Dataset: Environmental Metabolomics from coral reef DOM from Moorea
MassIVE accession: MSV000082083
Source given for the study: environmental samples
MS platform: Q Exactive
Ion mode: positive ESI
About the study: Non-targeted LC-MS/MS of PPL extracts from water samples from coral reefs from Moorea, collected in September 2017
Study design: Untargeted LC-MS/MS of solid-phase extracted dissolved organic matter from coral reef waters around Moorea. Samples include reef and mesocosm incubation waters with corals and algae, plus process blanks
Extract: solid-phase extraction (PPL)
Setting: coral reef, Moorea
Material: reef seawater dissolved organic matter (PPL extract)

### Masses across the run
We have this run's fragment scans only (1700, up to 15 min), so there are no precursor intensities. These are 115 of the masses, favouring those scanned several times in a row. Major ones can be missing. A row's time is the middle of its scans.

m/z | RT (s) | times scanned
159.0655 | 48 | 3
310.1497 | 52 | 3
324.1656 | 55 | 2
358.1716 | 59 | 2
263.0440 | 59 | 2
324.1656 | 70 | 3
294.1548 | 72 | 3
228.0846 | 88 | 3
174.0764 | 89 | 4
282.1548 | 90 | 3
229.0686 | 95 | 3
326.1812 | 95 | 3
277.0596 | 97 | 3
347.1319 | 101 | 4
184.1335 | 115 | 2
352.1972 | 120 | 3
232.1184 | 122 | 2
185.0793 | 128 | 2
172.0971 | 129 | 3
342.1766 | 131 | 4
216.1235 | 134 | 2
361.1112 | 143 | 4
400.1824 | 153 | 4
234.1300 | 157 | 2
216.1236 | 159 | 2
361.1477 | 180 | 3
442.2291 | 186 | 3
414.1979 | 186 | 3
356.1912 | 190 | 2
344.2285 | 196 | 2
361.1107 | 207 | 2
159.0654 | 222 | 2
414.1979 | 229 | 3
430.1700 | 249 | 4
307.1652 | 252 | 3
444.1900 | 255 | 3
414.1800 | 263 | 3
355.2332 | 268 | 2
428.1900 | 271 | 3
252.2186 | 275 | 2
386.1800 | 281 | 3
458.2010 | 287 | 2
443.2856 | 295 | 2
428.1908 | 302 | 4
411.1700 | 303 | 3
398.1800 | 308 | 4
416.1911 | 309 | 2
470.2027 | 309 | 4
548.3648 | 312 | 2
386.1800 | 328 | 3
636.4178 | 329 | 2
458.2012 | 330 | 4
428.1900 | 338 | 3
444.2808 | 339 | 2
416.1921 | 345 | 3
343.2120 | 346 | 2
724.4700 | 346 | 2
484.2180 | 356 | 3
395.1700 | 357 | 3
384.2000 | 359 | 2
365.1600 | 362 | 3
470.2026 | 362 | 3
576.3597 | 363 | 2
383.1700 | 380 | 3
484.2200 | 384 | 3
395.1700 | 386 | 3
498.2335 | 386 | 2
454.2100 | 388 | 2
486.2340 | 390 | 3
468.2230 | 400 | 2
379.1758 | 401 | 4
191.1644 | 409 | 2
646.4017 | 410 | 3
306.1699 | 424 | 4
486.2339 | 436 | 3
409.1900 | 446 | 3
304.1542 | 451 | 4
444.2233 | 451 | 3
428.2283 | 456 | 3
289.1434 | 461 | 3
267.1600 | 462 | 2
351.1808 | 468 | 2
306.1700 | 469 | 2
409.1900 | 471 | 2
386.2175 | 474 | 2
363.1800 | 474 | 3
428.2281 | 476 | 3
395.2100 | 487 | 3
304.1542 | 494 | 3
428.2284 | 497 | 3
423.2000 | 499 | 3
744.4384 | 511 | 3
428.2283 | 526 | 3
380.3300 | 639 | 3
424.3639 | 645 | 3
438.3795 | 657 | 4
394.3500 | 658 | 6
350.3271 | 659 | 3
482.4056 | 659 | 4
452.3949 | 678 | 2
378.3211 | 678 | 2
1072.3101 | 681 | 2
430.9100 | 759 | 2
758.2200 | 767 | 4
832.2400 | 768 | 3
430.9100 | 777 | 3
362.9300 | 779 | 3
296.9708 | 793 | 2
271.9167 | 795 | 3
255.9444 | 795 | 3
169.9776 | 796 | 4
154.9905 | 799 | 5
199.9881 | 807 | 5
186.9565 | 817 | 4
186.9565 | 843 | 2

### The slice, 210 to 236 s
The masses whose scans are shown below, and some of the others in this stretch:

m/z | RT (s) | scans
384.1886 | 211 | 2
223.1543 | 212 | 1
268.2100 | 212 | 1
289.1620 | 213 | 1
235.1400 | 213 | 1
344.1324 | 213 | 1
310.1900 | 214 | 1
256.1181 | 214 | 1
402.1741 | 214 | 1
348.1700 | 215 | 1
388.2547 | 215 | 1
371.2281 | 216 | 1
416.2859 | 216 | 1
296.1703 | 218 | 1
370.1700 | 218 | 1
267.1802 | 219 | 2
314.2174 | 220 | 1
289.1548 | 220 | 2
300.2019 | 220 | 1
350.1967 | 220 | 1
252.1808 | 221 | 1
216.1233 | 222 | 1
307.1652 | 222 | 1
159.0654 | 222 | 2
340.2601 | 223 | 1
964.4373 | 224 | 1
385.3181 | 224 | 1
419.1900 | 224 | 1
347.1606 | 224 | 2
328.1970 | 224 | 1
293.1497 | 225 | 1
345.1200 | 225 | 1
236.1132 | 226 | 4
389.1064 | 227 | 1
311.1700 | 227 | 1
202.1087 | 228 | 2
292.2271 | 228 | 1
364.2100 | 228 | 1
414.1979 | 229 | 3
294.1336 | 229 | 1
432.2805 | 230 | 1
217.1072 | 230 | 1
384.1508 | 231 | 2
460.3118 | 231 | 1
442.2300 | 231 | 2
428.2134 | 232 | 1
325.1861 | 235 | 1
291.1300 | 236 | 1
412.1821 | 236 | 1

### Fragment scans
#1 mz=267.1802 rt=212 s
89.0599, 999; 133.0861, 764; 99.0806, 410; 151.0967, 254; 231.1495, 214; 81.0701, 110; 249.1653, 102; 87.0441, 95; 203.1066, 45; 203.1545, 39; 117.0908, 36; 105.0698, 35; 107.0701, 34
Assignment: Tentative formulas, best first: C12H27O6+, score 0.65. If right, neutral C12H26O6, [M+H]+. Under C12H27O6+: assigned product ions: 151.0967 C6H15O4+, 133.0861 C6H13O3+, 99.0806 C6H11O+, 89.0599 C4H9O2+, 87.0441 C4H7O2+, 81.0701 C6H9+. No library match. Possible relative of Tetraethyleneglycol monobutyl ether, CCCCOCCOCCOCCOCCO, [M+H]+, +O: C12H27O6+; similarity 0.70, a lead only.

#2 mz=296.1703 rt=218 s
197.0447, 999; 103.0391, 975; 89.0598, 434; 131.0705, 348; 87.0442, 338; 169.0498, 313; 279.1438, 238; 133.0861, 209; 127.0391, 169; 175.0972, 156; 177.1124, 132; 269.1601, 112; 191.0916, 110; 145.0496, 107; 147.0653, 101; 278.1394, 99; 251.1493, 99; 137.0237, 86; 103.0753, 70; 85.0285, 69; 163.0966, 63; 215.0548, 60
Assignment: Best ion formula, uncertain: C12H26NO7+. Confidence 0.52.
Peaks:
  85.0285: C4H5O2+
  87.0442: C4H7O2+
  89.0598: C4H9O2+
  103.0391: C4H7O3+
  103.0753: C5H11O2+
  127.0391: C6H7O3+
  131.0705: C6H11O3+
  133.0861: C6H13O3+
  137.0237: C7H5O3+
  145.0496: C6H9O4+
  147.0653: C6H11O4+
  163.0966: C7H15O4+
  175.0972: C8H15O4+
  177.1124: C8H17O4+
  191.0916: C8H15O5+
  251.1493: C11H23O6+
  269.1601: C11H25O7+
  279.1438: C12H23O7+
Possible structures for C12H22O7 [M+NH4]+ (probability):
  10% 1,4,7,10,13,16-hexaoxacyclooctadecan-2-one, O=C1COCCOCCOCCOCCOCCO1
  90% something else

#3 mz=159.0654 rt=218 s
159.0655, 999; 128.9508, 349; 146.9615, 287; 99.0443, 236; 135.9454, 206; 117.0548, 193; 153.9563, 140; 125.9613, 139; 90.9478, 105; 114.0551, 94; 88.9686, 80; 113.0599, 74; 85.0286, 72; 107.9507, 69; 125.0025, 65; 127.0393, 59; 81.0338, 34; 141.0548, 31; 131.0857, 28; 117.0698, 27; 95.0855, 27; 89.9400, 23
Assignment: The ion is C7H11O4+. May be an in-source fragment.

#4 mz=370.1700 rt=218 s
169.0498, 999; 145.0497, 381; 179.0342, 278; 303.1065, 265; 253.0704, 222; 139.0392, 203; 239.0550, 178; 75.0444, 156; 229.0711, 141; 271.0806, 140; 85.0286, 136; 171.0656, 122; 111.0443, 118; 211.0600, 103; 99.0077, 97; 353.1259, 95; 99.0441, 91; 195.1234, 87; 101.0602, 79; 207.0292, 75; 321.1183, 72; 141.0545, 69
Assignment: Likely formula C14H24O10 ([M+NH4]+, ion C14H28NO10+). Confidence 0.83.
Peaks:
  75.0444: C3H7O2+
  85.0286: C4H5O2+
  99.0077: C4H3O3+
  99.0441: C5H7O2+
  101.0602: C5H9O2+
  111.0443: C6H7O2+
  139.0392: C7H7O3+
  141.0545: C7H9O3+
  145.0497: C6H9O4+
  169.0498: C8H9O4+
  171.0656: C8H11O4+
  179.0342: C9H7O4+
  195.1234: C8H19O5+
  239.0550: C11H11O6+
  253.0704: C12H13O6+
  271.0806: C12H15O7+
  321.1183: C13H21O9+

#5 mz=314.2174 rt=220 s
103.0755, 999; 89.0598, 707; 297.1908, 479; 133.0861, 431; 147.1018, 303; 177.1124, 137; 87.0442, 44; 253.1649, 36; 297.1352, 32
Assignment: Likely hexaethylene glycol monomethyl ether, COCCOCCOCCOCCOCCOCCO (C13H28O7, [M+NH4]+). Confidence 0.80. Likely class: Organooxygen compounds.
Peaks:
  87.0442: C4H7O2+
  89.0598: C4H9O2+
  103.0755: C5H11O2+ from *CCOCCOC
  133.0861: C6H13O3+
  147.1018: C7H15O3+ from *CCOCCOCCOC
  297.1908: C13H29O7+
Possible structures for C13H28O7 [M+NH4]+ (probability):
  80% hexaethylene glycol monomethyl ether, COCCOCCOCCOCCOCCOCCO
  20% something else

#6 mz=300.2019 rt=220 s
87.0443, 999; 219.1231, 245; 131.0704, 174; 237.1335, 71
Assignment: Tentatively Hexaethylene glycol, OCCOCCOCCOCCOCCOCCO (C12H26O7, [M+NH4]+). Confidence 0.61.
Peaks:
  87.0443: C4H7O2+
  131.0704: C6H11O3+
  219.1231: C10H19O5+
  237.1335: C10H21O6+
Possible structures for C12H26O7 [M+NH4]+ (probability):
  61% Hexaethylene glycol, OCCOCCOCCOCCOCCOCCO
  39% something else

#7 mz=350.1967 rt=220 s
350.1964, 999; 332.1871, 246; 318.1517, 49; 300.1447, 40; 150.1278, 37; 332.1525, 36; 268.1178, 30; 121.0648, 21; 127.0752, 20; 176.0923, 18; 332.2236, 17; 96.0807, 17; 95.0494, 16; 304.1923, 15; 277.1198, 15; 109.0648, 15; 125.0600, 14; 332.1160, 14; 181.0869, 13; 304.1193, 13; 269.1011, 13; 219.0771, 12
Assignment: Likely formula C19H27NO5 ([M+H]+, ion C19H28NO5+). Confidence 0.73.
Peaks:
  95.0494: C6H7O+
  96.0807: C6H10N+
  109.0648: C7H9O+
  121.0648: C8H9O+
  125.0600: C7H9O2+
  127.0752: C7H11O2+
  150.1278: C10H16N+
  176.0923: C7H14NO4+
  181.0869: C10H13O3+
  268.1178: C13H18NO5+
  332.1871: C19H26NO4+
  350.1964: C19H28NO5+ (precursor)

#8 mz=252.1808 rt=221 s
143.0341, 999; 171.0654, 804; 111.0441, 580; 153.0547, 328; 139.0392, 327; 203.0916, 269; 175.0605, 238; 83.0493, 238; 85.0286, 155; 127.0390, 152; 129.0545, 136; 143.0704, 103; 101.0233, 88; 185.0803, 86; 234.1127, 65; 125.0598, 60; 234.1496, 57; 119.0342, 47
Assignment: Formula: undetermined. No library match.

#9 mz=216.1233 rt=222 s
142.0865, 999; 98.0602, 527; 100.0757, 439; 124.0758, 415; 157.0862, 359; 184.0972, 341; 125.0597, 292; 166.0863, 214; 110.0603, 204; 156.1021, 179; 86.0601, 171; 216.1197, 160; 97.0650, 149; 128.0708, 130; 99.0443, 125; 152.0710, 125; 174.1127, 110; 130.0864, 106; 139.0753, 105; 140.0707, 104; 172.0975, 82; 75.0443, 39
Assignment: The ion is C10H18NO4+. Confidence 1.00.
Peaks:
  86.0601: C4H8NO+
  97.0650: C6H9O+
  98.0602: C5H8NO+
  99.0443: C5H7O2+
  100.0757: C5H10NO+
  110.0603: C6H8NO+
  124.0758: C7H10NO+
  125.0597: C7H9O2+
  128.0708: C6H10NO2+
  130.0864: C6H12NO2+
  139.0753: C8H11O2+
  140.0707: C7H10NO2+
  142.0865: C7H12NO2+
  152.0710: C8H10NO2+
  156.1021: C8H14NO2+
  157.0862: C8H13O3+
  166.0863: C9H12NO2+
  172.0975: C8H14NO3+
  174.1127: C8H16NO3+
  184.0972: C9H14NO3+

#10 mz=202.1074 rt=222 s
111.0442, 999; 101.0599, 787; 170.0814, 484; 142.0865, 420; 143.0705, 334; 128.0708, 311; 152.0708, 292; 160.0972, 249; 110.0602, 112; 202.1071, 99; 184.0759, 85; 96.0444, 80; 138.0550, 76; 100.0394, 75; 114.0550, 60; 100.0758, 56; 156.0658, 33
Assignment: The ion is C9H16NO4+. Confidence 1.00.
Peaks:
  96.0444: C5H6NO+
  100.0394: C4H6NO2+
  100.0758: C5H10NO+
  101.0599: C5H9O2+
  110.0602: C6H8NO+
  111.0442: C6H7O2+
  114.0550: C5H8NO2+
  128.0708: C6H10NO2+
  138.0550: C7H8NO2+
  142.0865: C7H12NO2+
  143.0705: C7H11O3+
  152.0708: C8H10NO2+
  160.0972: C7H14NO3+
  170.0814: C8H12NO3+
  202.1071: C9H16NO4+ (precursor)

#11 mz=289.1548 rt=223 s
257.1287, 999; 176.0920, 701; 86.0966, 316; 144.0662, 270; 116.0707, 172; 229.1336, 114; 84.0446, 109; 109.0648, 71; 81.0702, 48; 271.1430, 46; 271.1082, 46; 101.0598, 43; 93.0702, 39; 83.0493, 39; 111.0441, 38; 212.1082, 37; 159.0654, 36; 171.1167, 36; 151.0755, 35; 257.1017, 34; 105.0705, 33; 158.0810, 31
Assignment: Losses from the precursor: CH4O to 257.1287, C2H4O2 to 229.1336. Low-mass fragments fit 116.0707 C5H10NO2+, 109.0648 C7H9O+, 86.0966 C5H12N+, 84.0446 C4H6NO+. Possible markers: 86.0966 (leucine or isoleucine immonium). Formula: undetermined. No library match.

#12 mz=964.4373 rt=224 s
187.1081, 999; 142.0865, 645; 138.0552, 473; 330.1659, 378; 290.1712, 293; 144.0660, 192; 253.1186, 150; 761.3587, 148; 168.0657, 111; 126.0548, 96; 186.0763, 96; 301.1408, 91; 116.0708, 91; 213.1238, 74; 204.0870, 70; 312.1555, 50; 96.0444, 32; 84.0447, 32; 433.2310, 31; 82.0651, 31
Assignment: Likely formula C40H65N7O20 ([M+H]+, ion C40H66N7O20+). Confidence 0.91.
Peaks:
  116.0708: C5H10NO2+
  126.0548: C6H8NO2+
  138.0552: C7H8NO2+
  142.0865: C7H12NO2+
  144.0660: C6H10NO3+
  168.0657: C8H10NO3+
  186.0763: C8H12NO4+
  187.1081: C8H15N2O3+
  204.0870: C8H14NO5+
  213.1238: C10H17N2O3+
  253.1186: C12H17N2O4+
  290.1712: C12H24N3O5+
  301.1408: C14H17N6O2+
  312.1555: C14H22N3O5+
  330.1659: C14H24N3O6+

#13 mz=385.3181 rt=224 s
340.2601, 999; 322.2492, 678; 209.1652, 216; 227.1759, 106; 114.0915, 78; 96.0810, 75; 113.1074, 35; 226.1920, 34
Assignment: Losses from the precursor: C2H7N to 340.2601. Low-mass fragments fit 114.0915 C6H12NO+, 96.0810 C6H10N+. Tentative formulas, best first: C20H41N4O3+, score 0.37. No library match.

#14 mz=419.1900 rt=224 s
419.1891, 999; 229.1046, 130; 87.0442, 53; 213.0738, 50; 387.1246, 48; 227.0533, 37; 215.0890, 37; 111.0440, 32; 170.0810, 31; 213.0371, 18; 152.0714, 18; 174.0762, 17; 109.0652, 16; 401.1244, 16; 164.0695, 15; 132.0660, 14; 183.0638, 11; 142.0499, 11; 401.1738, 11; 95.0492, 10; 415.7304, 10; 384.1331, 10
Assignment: Best ion formula, uncertain: C17H32NaO10+. This ion alone may not settle the call. Confidence 0.71.
Peaks:
  87.0442: C4H7O2+
  95.0492: C6H7O+
  109.0652: C7H9O+
  111.0440: C6H7O2+
  183.0638: C7H12NaO4+
  213.0371: C7H10NaO6+
  213.0738: C8H14NaO5+
  215.0890: C8H16NaO5+
  227.0533: C8H12NaO6+
  229.1046: C9H18NaO5+
  419.1891: C17H32NaO10+ (precursor)

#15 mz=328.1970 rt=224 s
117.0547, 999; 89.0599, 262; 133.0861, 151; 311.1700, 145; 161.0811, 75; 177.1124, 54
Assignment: Likely COC(=O)COCCOCCOCCOCCOCCO (C13H26O8, [M+NH4]+). Confidence 0.73.
Peaks:
  89.0599: C4H9O2+ from *CCOCCO
  117.0547: C5H9O3+
  133.0861: C6H13O3+ from *CCOCCOCCO
  161.0811: C7H13O4+
  177.1124: C8H17O4+ from *CCOCCOCCOCCO
  311.1700: C13H27O8+
Possible structures for C13H26O8 [M+NH4]+ (probability):
  73% COC(=O)COCCOCCOCCOCCOCCO
  27% something else

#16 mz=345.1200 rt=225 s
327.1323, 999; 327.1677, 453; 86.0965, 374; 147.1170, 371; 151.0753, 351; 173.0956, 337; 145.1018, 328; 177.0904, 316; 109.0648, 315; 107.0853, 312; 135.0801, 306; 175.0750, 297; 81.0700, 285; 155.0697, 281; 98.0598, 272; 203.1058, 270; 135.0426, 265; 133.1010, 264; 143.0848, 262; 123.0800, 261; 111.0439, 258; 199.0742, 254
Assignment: Low-mass fragments fit 147.1170 C11H15+, 145.1018 C11H13+, 133.1010 C10H13+, 111.0439 C6H7O2+, 109.0648 C7H9O+, 107.0853 C8H11+, 98.0598 C5H8NO+, 86.0965 C5H12N+, 81.0700 C6H9+. Possible markers: 86.0965 (leucine or isoleucine immonium). Formula: undetermined. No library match.

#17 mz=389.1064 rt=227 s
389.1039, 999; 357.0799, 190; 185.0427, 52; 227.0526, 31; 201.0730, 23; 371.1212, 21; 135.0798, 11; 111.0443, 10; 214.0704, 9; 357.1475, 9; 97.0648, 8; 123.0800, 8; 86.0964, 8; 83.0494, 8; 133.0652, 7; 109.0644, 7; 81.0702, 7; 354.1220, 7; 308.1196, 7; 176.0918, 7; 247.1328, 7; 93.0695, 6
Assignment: Likely formula C14H22O11 ([M+Na]+, ion C14H22NaO11+). This ion alone may not settle the call. Confidence 0.86.
Peaks:
  83.0494: C5H7O+
  97.0648: C6H9O+
  111.0443: C6H7O2+
  123.0800: C8H11O+
  135.0798: C9H11O+
  185.0427: C6H10NaO5+
  201.0730: C7H14NaO5+
  227.0526: C8H12NaO6+
  357.0799: C13H18NaO10+
  389.1039: C14H22NaO11+ (precursor)

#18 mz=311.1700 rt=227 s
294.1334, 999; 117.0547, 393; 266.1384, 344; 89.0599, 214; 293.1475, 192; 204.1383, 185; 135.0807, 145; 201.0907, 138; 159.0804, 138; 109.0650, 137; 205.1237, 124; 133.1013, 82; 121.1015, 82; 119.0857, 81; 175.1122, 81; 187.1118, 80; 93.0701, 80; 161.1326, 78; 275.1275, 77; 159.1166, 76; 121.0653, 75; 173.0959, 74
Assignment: Comes out with scan 15, and together they fit one molecule, C13H26O8, as [M+NH4]+ there and [M+H]+ here. So this ion is probably C13H27O8+.

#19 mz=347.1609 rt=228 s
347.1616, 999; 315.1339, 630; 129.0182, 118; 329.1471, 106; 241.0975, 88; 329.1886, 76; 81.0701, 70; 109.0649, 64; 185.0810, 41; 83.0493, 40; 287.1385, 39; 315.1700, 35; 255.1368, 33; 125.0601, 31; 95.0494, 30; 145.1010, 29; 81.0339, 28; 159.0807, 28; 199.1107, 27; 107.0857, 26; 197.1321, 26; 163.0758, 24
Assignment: Best ion formula, uncertain: C18H23N2O5+. Confidence 0.72.
Peaks:
  81.0339: C5H5O+
  81.0701: C6H9+
  83.0493: C5H7O+
  95.0494: C6H7O+
  107.0857: C8H11+
  109.0649: C7H9O+
  125.0601: C7H9O2+
  129.0182: C5H5O4+
  145.1010: C11H13+
  159.0807: C11H11O+
  185.0810: C9H13O4+
  197.1321: C15H17+
  241.0975: C14H13N2O2+
  287.1385: C16H19N2O3+
  315.1339: C17H19N2O4+
  347.1616: C18H23N2O5+ (precursor)

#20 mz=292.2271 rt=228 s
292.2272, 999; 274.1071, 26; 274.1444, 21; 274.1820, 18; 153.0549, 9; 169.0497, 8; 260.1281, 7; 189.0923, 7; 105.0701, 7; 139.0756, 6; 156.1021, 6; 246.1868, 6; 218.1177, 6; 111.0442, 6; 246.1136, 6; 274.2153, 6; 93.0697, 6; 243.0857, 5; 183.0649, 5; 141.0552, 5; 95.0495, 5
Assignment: Best ion formula, uncertain: C18H30NO2+. A better scan would help confirm this.

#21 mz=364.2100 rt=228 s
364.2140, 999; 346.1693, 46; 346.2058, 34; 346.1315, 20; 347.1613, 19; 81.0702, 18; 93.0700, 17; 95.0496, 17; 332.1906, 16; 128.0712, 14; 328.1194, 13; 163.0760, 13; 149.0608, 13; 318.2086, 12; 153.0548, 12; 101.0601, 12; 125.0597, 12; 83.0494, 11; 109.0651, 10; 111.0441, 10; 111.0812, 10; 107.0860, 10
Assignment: Low-mass fragments fit 153.0548 C8H9O3+, 128.0712 C6H10NO2+, 125.0597 C7H9O2+, 111.0441 C6H7O2+, 109.0651 C7H9O+, 107.0860 C8H11+, 101.0601 C5H9O2+, 95.0496 C6H7O+, 93.0700 C7H9+, 83.0494 C5H7O+, 81.0702 C6H9+. Formula: undetermined. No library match.

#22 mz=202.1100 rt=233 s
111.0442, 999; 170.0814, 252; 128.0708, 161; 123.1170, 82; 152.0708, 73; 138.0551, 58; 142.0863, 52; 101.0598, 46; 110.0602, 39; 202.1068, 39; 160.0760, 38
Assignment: Low-mass fragments fit 123.1170 C9H15+. Formula: undetermined. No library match.

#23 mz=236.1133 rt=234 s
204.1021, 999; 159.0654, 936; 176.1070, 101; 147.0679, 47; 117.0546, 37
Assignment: Reads as magnesium adduct ion (MgC11H18NO3+). Confidence 0.56.

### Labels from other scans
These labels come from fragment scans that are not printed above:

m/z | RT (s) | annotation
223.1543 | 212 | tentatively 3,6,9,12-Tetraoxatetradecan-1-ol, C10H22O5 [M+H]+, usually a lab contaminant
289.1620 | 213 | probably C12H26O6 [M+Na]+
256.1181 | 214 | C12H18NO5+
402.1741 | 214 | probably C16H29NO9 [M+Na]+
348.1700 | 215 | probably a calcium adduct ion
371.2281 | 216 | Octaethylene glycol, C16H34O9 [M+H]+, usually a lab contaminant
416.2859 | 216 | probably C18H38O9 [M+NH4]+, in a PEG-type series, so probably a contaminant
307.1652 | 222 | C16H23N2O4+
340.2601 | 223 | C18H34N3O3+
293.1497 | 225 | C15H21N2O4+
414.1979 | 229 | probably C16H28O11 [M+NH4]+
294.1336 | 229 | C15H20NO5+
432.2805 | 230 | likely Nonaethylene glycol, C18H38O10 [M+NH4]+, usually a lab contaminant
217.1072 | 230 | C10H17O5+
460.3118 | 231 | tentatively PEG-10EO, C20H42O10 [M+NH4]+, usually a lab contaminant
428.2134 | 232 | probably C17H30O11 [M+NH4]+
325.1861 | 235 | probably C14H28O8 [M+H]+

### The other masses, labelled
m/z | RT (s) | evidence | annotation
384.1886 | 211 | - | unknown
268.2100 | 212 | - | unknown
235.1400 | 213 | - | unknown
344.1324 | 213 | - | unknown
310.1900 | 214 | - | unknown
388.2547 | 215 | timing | probably [M+NH4]+ of the molecule that gives 371.2281 (Octaethylene glycol), usually a lab contaminant
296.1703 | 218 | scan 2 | tentatively C12H26NO7+
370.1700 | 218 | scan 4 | probably C14H24O10 [M+NH4]+
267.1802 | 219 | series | likely an ethoxylated polymer, one of a series with steps of C2H4O
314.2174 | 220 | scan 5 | likely hexaethylene glycol monomethyl ether, C13H28O7 [M+NH4]+, usually a lab contaminant
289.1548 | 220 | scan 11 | unknown
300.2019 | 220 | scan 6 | tentatively Hexaethylene glycol, C12H26O7 [M+NH4]+, usually a lab contaminant
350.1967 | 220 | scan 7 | probably C19H27NO5 [M+H]+
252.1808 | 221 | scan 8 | unknown
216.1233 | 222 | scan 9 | C10H18NO4+
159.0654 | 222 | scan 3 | probably C7H11O4+
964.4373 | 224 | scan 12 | probably C40H65N7O20 [M+H]+
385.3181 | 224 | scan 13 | unknown
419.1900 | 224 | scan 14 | tentatively C17H32NaO10+
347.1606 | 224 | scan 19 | tentatively C18H23N2O5+
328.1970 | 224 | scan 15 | likely COC(=O)COCCOCCOCCOCCOCCO, C13H26O8 [M+NH4]+, usually a lab contaminant
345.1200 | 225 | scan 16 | unknown
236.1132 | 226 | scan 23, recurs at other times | probably a magnesium adduct ion (perhaps background, or a peak's tail)
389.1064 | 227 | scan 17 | probably C14H22O11 [M+Na]+
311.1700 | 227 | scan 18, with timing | probably [M+H]+ of the molecule that gives 328.1970 (likely COC(=O)COCCOCCOCCOCCOCCO), usually a lab contaminant
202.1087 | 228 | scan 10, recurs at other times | C9H16NO4+ (perhaps background, or a peak's tail)
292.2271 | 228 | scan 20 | tentatively C18H30NO2+
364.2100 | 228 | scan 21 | unknown
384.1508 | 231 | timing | probably [M+NH4]+ of the molecule that gives 389.1064 (C14H22O11)
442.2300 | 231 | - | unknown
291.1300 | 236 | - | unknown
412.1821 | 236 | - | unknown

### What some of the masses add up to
- At 216 s, 2 masses probably come from one molecule, Octaethylene glycol (C16H34O9), usually a lab contaminant: 371.2281 [M+H]+ and 388.2547 [M+NH4]+.
- At 224 s, 2 masses probably come from one molecule, likely COC(=O)COCCOCCOCCOCCOCCO (C13H26O8), usually a lab contaminant: 328.1970 [M+NH4]+ and 311.1700 [M+H]+.
- At 227 s, 2 masses probably come from one molecule, C14H22O11: 389.1064 [M+Na]+ and 384.1508 [M+NH4]+.